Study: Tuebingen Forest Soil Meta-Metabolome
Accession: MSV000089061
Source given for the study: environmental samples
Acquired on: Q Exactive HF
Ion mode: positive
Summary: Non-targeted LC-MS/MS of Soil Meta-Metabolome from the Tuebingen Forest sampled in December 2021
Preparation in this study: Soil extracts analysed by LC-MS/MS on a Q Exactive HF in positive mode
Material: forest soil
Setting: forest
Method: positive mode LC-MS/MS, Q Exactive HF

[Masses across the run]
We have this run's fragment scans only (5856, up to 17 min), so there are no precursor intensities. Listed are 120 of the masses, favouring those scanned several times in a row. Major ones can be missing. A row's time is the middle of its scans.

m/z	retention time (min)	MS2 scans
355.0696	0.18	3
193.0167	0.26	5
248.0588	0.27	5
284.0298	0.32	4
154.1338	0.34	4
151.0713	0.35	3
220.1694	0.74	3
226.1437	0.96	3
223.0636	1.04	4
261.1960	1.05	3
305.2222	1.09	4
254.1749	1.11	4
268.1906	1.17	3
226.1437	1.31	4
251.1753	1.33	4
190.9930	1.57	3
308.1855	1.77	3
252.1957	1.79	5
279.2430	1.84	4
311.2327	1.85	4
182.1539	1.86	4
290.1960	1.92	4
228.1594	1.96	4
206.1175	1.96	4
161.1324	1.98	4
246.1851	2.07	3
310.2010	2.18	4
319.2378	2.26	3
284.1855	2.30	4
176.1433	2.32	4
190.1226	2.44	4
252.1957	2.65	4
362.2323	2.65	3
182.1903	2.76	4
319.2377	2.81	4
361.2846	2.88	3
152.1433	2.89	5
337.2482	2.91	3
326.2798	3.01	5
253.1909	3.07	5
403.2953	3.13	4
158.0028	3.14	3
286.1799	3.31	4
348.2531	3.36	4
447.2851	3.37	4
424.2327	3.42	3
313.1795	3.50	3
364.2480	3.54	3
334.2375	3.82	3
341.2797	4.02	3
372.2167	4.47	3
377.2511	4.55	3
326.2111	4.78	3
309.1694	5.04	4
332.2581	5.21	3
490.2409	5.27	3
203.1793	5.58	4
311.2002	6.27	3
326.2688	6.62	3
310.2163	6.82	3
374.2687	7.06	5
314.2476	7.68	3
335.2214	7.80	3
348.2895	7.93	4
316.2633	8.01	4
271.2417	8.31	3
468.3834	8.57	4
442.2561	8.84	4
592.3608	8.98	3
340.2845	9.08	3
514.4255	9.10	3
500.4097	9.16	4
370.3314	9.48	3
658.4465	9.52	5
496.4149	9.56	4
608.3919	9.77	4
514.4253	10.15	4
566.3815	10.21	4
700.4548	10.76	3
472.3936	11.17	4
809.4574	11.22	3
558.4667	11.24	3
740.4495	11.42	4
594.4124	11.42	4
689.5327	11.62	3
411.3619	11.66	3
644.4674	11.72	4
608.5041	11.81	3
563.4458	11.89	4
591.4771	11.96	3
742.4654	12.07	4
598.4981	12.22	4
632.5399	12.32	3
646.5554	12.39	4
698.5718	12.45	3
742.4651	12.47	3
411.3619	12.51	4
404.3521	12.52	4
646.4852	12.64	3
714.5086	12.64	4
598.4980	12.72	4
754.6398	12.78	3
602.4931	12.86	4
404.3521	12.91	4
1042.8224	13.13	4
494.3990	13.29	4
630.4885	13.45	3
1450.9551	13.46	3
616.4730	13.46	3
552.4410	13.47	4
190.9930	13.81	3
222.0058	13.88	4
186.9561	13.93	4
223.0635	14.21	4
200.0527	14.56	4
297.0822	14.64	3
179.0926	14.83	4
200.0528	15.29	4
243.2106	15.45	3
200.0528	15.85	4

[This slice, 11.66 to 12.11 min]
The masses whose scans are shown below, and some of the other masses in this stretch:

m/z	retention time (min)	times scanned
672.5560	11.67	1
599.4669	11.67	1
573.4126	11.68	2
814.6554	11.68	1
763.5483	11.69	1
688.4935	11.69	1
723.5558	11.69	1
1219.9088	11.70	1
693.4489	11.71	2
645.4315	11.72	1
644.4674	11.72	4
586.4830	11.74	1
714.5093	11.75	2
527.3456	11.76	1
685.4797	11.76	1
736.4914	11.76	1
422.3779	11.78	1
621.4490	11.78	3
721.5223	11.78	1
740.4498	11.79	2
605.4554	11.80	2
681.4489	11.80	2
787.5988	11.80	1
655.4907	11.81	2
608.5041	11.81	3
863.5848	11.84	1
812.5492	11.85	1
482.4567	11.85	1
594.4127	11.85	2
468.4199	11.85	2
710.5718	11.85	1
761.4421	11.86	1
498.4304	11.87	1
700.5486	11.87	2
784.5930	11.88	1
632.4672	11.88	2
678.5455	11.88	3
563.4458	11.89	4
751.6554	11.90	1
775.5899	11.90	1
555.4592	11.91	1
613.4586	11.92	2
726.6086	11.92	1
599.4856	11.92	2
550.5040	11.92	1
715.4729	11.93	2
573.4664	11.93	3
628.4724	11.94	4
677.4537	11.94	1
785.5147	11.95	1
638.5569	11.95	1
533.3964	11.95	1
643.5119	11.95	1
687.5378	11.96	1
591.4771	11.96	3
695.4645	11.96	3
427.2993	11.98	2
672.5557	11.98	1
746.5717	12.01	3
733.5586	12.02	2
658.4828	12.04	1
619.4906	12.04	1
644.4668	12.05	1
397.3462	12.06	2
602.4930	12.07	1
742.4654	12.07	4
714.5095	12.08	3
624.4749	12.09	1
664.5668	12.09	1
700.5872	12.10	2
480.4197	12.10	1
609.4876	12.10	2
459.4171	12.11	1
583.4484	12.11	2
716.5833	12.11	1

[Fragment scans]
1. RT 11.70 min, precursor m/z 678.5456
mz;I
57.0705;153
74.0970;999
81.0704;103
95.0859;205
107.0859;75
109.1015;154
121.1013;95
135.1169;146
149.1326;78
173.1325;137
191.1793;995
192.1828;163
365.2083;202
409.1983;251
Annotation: Small ions: 109.1015 C8H13+, 107.0859 C8H11+, 95.0859 C7H11+, 81.0704 C6H9+.

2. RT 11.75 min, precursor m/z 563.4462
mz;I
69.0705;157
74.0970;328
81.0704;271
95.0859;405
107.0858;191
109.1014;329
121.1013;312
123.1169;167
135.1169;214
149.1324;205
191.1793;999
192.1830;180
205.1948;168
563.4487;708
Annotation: Small ions: 109.1014 C8H13+, 107.0858 C8H11+, 95.0859 C7H11+, 81.0704 C6H9+.

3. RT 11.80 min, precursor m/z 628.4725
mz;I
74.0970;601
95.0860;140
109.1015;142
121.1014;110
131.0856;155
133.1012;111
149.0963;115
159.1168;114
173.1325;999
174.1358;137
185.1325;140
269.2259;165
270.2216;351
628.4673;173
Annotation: Small ions: 149.0963 C10H13O+, 109.1015 C8H13+, 95.0860 C7H11+.

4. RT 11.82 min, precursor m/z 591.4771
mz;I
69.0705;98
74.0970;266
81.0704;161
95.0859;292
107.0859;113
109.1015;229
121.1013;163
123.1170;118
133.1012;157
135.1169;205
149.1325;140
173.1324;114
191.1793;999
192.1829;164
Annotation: Ion formula probably C40H63O3+.
Peak formulas, by exact mass:
69.0705: C5H9+
81.0704: C6H9+
95.0859: C7H11+
107.0859: C8H11+
109.1015: C8H13+
191.1793: C14H23+

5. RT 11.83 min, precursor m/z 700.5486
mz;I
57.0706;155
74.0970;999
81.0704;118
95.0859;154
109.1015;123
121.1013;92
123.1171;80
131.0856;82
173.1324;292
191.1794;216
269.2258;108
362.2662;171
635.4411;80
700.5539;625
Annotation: Small ions: 109.1015 C8H13+, 95.0859 C7H11+, 81.0704 C6H9+.

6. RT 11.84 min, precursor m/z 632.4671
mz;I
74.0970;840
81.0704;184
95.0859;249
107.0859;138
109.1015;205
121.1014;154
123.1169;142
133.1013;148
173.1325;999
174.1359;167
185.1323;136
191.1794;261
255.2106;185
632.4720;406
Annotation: Small ions: 109.1015 C8H13+, 107.0859 C8H11+, 95.0859 C7H11+, 81.0704 C6H9+.

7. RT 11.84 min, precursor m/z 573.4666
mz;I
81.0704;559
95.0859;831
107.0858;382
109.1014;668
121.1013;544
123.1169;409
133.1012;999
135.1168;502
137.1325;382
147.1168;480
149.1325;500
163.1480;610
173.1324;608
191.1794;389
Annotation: Ion formula probably C40H61O2+.
Peak formulas, by exact mass:
81.0704: C6H9+
95.0859: C7H11+
107.0858: C8H11+
109.1014: C8H13+
137.1325: C10H17+
163.1480: C12H19+
191.1794: C14H23+

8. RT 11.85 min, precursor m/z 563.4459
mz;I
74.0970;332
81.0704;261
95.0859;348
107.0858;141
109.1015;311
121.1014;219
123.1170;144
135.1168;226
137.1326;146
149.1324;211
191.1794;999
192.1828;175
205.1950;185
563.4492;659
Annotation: Ion formula probably C38H59O3+. Another ion of the same compound would help confirm this.
Peak formulas, by exact mass:
81.0704: C6H9+
95.0859: C7H11+
107.0858: C8H11+
109.1015: C8H13+
137.1326: C10H17+
191.1794: C14H23+
205.1950: C15H25+
563.4492: C38H59O3+ precursor

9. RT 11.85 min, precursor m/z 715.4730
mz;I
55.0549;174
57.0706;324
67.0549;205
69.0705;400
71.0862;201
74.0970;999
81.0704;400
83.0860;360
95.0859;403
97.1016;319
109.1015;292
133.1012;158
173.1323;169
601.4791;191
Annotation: Small ions: 109.1015 C8H13+, 97.1016 C7H13+, 95.0859 C7H11+, 83.0860 C6H11+, 81.0704 C6H9+.

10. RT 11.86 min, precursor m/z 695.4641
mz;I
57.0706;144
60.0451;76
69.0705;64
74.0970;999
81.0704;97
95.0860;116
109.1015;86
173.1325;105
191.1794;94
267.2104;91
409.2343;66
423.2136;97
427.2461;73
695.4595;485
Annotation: Small ions: 109.1015 C8H13+, 95.0860 C7H11+, 81.0704 C6H9+.

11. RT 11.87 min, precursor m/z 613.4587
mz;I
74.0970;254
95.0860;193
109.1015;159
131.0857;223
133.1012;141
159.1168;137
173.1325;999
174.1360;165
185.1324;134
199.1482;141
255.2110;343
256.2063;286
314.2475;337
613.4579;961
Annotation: Ion C40H62NaO3+, likely [M+Na]+ of C40H62O3; structure open. Another ion of the same compound would help confirm this.
Peak formulas, by exact mass:
95.0860: C7H11+
109.1015: C8H13+
199.1482: C15H19+
255.2110: C19H27+
613.4579: C40H62NaO3+ precursor

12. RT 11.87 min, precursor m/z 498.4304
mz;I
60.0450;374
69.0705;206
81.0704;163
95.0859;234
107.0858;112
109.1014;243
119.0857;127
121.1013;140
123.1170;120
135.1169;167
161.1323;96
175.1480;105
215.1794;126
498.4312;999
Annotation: The ion is C33H56NO2+.
Peak formulas, by exact mass:
60.0450: C2H6NO+
69.0705: C5H9+
81.0704: C6H9+
95.0859: C7H11+
107.0858: C8H11+
109.1014: C8H13+
119.0857: C9H11+
175.1480: C13H19+
215.1794: C16H23+
498.4312: C33H56NO2+ precursor

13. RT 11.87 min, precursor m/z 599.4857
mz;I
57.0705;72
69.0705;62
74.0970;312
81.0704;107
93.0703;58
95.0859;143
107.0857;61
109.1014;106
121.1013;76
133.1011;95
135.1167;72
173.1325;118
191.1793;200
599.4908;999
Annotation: The ion is C38H64NO4+. What was isolated is the M+1 isotope of that ion.

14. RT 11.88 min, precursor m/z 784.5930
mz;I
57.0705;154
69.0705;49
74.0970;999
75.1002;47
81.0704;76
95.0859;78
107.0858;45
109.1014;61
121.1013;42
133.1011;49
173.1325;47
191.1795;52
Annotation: Small ions: 109.1014 C8H13+, 95.0859 C7H11+, 81.0704 C6H9+, 74.0970 C4H12N+.

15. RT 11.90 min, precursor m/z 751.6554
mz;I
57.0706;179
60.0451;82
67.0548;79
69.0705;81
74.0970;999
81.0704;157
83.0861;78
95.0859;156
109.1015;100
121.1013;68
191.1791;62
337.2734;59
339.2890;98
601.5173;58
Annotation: Small ions: 109.1015 C8H13+, 95.0859 C7H11+, 83.0861 C6H11+, 81.0704 C6H9+.

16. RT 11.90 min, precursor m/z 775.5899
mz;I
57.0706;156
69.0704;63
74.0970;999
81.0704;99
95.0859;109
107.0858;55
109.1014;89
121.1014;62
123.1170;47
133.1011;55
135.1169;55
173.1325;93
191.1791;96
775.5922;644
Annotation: Ion formula probably C41H84NaO11+. Another ion of the same compound would help confirm this. Some main peaks are unassigned, so the spectrum may be mixed.

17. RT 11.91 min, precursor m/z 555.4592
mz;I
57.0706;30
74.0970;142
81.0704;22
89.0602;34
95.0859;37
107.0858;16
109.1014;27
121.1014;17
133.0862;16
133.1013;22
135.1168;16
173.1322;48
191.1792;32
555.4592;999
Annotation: Small ions: 109.1014 C8H13+, 107.0858 C8H11+, 95.0859 C7H11+, 89.0602 C4H9O2+, 81.0704 C6H9+, 74.0970 C4H12N+. Possible markers: 89.0602 (polyethylene glycol unit).

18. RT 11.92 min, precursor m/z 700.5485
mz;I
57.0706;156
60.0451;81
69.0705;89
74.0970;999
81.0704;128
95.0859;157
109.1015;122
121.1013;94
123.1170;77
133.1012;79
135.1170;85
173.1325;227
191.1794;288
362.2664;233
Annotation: Small ions: 109.1015 C8H13+, 95.0859 C7H11+, 81.0704 C6H9+.

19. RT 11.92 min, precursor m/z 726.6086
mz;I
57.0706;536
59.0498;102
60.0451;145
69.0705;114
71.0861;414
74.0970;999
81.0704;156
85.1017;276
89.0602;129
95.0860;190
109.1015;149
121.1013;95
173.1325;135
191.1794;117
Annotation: Small ions: 109.1015 C8H13+, 95.0860 C7H11+, 89.0602 C4H9O2+, 85.1017 C6H13+, 81.0704 C6H9+.

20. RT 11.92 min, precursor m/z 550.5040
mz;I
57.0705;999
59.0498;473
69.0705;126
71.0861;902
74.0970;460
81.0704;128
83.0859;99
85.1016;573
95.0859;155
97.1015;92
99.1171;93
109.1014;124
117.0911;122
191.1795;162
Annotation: Small ions: 117.0911 C6H13O2+, 109.1014 C8H13+, 99.1171 C7H15+, 97.1015 C7H13+, 95.0859 C7H11+, 85.1016 C6H13+, 83.0859 C6H11+, 81.0704 C6H9+, 74.0970 C4H12N+.

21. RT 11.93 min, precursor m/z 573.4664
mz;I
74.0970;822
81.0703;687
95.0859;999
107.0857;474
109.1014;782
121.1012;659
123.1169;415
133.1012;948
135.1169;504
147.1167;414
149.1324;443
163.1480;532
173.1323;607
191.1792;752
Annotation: Ion formula probably C40H61O2+.
Peak formulas, by exact mass:
81.0703: C6H9+
95.0859: C7H11+
107.0857: C8H11+
109.1014: C8H13+
163.1480: C12H19+
191.1792: C14H23+

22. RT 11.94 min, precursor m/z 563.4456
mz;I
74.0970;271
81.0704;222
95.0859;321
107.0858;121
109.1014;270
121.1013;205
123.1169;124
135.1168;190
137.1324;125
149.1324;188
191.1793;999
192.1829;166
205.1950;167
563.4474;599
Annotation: Small ions: 137.1324 C10H17+, 109.1014 C8H13+, 107.0858 C8H11+, 95.0859 C7H11+, 81.0704 C6H9+.

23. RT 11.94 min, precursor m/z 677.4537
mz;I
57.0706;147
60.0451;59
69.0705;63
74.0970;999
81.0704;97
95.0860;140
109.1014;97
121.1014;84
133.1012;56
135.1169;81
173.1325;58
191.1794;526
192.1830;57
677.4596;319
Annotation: Small ions: 109.1014 C8H13+, 95.0860 C7H11+, 81.0704 C6H9+.

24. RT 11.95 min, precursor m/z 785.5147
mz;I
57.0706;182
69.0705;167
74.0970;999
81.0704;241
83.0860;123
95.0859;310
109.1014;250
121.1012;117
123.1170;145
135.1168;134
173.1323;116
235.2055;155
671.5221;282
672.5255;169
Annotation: Small ions: 109.1014 C8H13+, 95.0859 C7H11+, 83.0860 C6H11+.

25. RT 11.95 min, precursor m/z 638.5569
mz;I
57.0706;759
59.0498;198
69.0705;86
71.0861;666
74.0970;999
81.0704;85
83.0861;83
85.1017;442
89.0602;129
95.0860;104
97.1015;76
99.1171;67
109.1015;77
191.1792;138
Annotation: Small ions: 109.1015 C8H13+, 99.1171 C7H15+, 97.1015 C7H13+, 95.0860 C7H11+, 89.0602 C4H9O2+, 85.1017 C6H13+, 83.0861 C6H11+, 81.0704 C6H9+.

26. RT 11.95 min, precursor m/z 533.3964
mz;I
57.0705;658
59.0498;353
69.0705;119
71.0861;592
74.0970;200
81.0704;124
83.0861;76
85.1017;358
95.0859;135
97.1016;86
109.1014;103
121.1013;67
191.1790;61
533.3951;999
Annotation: Small ions: 109.1014 C8H13+, 97.1016 C7H13+, 95.0859 C7H11+, 85.1017 C6H13+, 81.0704 C6H9+.

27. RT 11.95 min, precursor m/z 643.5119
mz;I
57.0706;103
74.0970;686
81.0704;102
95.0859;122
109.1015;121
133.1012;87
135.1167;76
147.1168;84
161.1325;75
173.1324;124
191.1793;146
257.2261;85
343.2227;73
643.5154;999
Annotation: Ion C35H72NaO8+, likely [M+Na]+ of C35H72O8; structure open. Another ion of the same compound would help confirm this.
Peak formulas, by exact mass:
57.0706: C4H9+
81.0704: C6H9+
95.0859: C7H11+
109.1015: C8H13+
191.1793: C14H23+
257.2261: C19H29+
643.5154: C35H72NaO8+ precursor

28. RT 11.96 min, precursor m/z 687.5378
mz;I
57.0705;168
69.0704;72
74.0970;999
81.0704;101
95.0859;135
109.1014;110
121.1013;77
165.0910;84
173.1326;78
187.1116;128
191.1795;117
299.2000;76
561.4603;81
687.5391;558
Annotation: Ion formula probably C37H76NaO9+. Another ion of the same compound would help confirm this.

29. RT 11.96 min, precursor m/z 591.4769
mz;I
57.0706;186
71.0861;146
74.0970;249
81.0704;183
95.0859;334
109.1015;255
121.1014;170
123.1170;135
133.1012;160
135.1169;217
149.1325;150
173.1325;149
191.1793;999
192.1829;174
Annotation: Comes out with scan 11, and the two masses fit one molecule, C40H62O3, as [M+Na]+ there and [M+H]+ here. The ion is then C40H63O3+.
Peak formulas, by exact mass:
57.0706: C4H9+
71.0861: C5H11+
81.0704: C6H9+
95.0859: C7H11+
109.1015: C8H13+
191.1793: C14H23+

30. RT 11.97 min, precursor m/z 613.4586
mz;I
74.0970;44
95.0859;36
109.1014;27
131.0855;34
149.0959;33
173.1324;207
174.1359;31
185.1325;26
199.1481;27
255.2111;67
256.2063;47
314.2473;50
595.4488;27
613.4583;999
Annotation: Ion C40H62NaO3+, likely [M+Na]+ of C40H62O3; structure open. Another ion of the same compound would help confirm this.
Peak formulas, by exact mass:
95.0859: C7H11+
109.1014: C8H13+
149.0959: C10H13O+
199.1481: C15H19+
255.2111: C19H27+
595.4488: C40H60NaO2+
613.4583: C40H62NaO3+ precursor

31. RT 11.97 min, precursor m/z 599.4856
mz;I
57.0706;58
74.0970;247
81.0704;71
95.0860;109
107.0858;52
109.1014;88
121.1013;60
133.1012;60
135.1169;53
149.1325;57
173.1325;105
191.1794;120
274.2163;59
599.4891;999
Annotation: Ion C33H68NaO7+, likely [M+Na]+ of C33H68O7; structure open. Class: Organooxygen compounds. Another ion of the same compound would help confirm this.
Peak formulas, by exact mass:
57.0706: C4H9+
81.0704: C6H9+
95.0860: C7H11+
107.0858: C8H11+
109.1014: C8H13+
191.1794: C14H23+
599.4891: C33H68NaO7+ precursor

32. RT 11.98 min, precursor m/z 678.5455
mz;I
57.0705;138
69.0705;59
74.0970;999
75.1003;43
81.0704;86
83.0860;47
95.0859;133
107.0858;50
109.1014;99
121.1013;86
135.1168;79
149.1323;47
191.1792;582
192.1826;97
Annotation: Formula candidates: C44H72NO4+ 0.75. Assuming C44H72NO4+: assigned product ions: 191.1792 C14H23+, 109.1014 C8H13+, 107.0858 C8H11+, 95.0859 C7H11+, 83.0860 C6H11+, 81.0704 C6H9+, 74.0970 C4H12N+, 69.0705 C5H9+, 57.0705 C4H9+.

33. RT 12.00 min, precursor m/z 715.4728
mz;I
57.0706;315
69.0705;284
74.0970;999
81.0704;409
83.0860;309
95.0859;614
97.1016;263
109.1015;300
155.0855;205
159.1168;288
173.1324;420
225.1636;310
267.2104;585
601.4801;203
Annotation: Small ions: 155.0855 C12H11+, 109.1015 C8H13+, 97.1016 C7H13+, 95.0859 C7H11+, 83.0860 C6H11+, 81.0704 C6H9+.

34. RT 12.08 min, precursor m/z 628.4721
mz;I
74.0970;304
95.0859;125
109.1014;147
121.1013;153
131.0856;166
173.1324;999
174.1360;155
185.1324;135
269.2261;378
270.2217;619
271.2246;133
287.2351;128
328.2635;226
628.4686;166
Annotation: Ion formula probably C42H62NO3+. Another ion of the same compound would help confirm this.
Peak formulas, by exact mass:
74.0970: C4H12N+
95.0859: C7H11+
109.1014: C8H13+
269.2261: C20H29+
270.2217: C19H28N+
328.2635: C22H34NO+
628.4686: C42H62NO3+ precursor

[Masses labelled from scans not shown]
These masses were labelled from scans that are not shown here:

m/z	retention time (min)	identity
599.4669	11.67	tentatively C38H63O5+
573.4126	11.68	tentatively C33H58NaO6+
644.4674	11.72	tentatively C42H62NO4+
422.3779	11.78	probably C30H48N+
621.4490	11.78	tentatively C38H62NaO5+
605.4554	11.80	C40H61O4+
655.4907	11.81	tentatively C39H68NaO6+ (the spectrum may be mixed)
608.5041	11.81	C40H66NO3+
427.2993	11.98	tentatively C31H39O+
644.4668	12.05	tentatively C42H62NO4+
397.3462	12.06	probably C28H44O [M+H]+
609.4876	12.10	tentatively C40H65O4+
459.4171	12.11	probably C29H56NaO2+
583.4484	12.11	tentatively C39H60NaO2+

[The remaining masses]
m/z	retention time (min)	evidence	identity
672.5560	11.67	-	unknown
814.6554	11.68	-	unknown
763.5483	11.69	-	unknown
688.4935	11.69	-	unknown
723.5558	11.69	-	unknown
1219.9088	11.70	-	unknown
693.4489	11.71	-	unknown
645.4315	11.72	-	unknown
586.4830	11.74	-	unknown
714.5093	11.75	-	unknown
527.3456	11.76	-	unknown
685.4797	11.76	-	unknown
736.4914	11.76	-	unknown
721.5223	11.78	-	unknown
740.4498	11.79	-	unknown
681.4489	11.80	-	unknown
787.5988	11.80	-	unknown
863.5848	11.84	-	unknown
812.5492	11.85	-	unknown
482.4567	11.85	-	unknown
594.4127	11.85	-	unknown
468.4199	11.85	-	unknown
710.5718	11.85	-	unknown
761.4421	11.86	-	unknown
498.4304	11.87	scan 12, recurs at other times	C33H56NO2+ (perhaps background, or a peak's tail)
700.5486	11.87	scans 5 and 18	unknown
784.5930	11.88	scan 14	unknown
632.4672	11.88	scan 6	unknown
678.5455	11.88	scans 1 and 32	unknown
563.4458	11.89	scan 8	tentatively C38H59O3+
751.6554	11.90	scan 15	unknown
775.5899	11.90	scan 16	tentatively C41H84NaO11+ (the spectrum may be mixed)
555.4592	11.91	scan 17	unknown
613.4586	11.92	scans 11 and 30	probably C40H62O3 [M+Na]+
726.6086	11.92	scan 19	unknown
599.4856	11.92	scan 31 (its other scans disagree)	probably C33H68O7 [M+Na]+
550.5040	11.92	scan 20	unknown
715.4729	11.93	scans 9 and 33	unknown
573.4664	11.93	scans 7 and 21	tentatively C40H61O2+
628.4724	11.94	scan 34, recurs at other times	tentatively C42H62NO3+ (perhaps background, or a peak's tail)
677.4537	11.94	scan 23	unknown
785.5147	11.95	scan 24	unknown
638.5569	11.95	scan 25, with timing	probably [M+NH4]+ of the molecule that gives 643.5119 (C35H72O8)
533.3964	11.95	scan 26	unknown
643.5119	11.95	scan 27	probably C35H72O8 [M+Na]+
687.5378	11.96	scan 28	tentatively C37H76NaO9+
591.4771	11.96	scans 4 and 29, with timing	probably [M+H]+ of the molecule that gives 613.4586 (C40H62O3)
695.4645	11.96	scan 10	unknown
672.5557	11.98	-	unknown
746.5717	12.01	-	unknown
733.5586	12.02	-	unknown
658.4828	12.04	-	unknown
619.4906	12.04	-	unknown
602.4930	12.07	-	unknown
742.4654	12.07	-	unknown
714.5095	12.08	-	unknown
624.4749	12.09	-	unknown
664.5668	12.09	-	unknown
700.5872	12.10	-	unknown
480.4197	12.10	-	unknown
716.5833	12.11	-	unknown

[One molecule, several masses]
- At 11.92 min, 2 masses probably come from one molecule, C40H62O3: 613.4586 [M+Na]+ and 591.4771 [M+H]+.
- At 11.95 min, 2 masses probably come from one molecule, C35H72O8: 643.5119 [M+Na]+ and 638.5569 [M+NH4]+.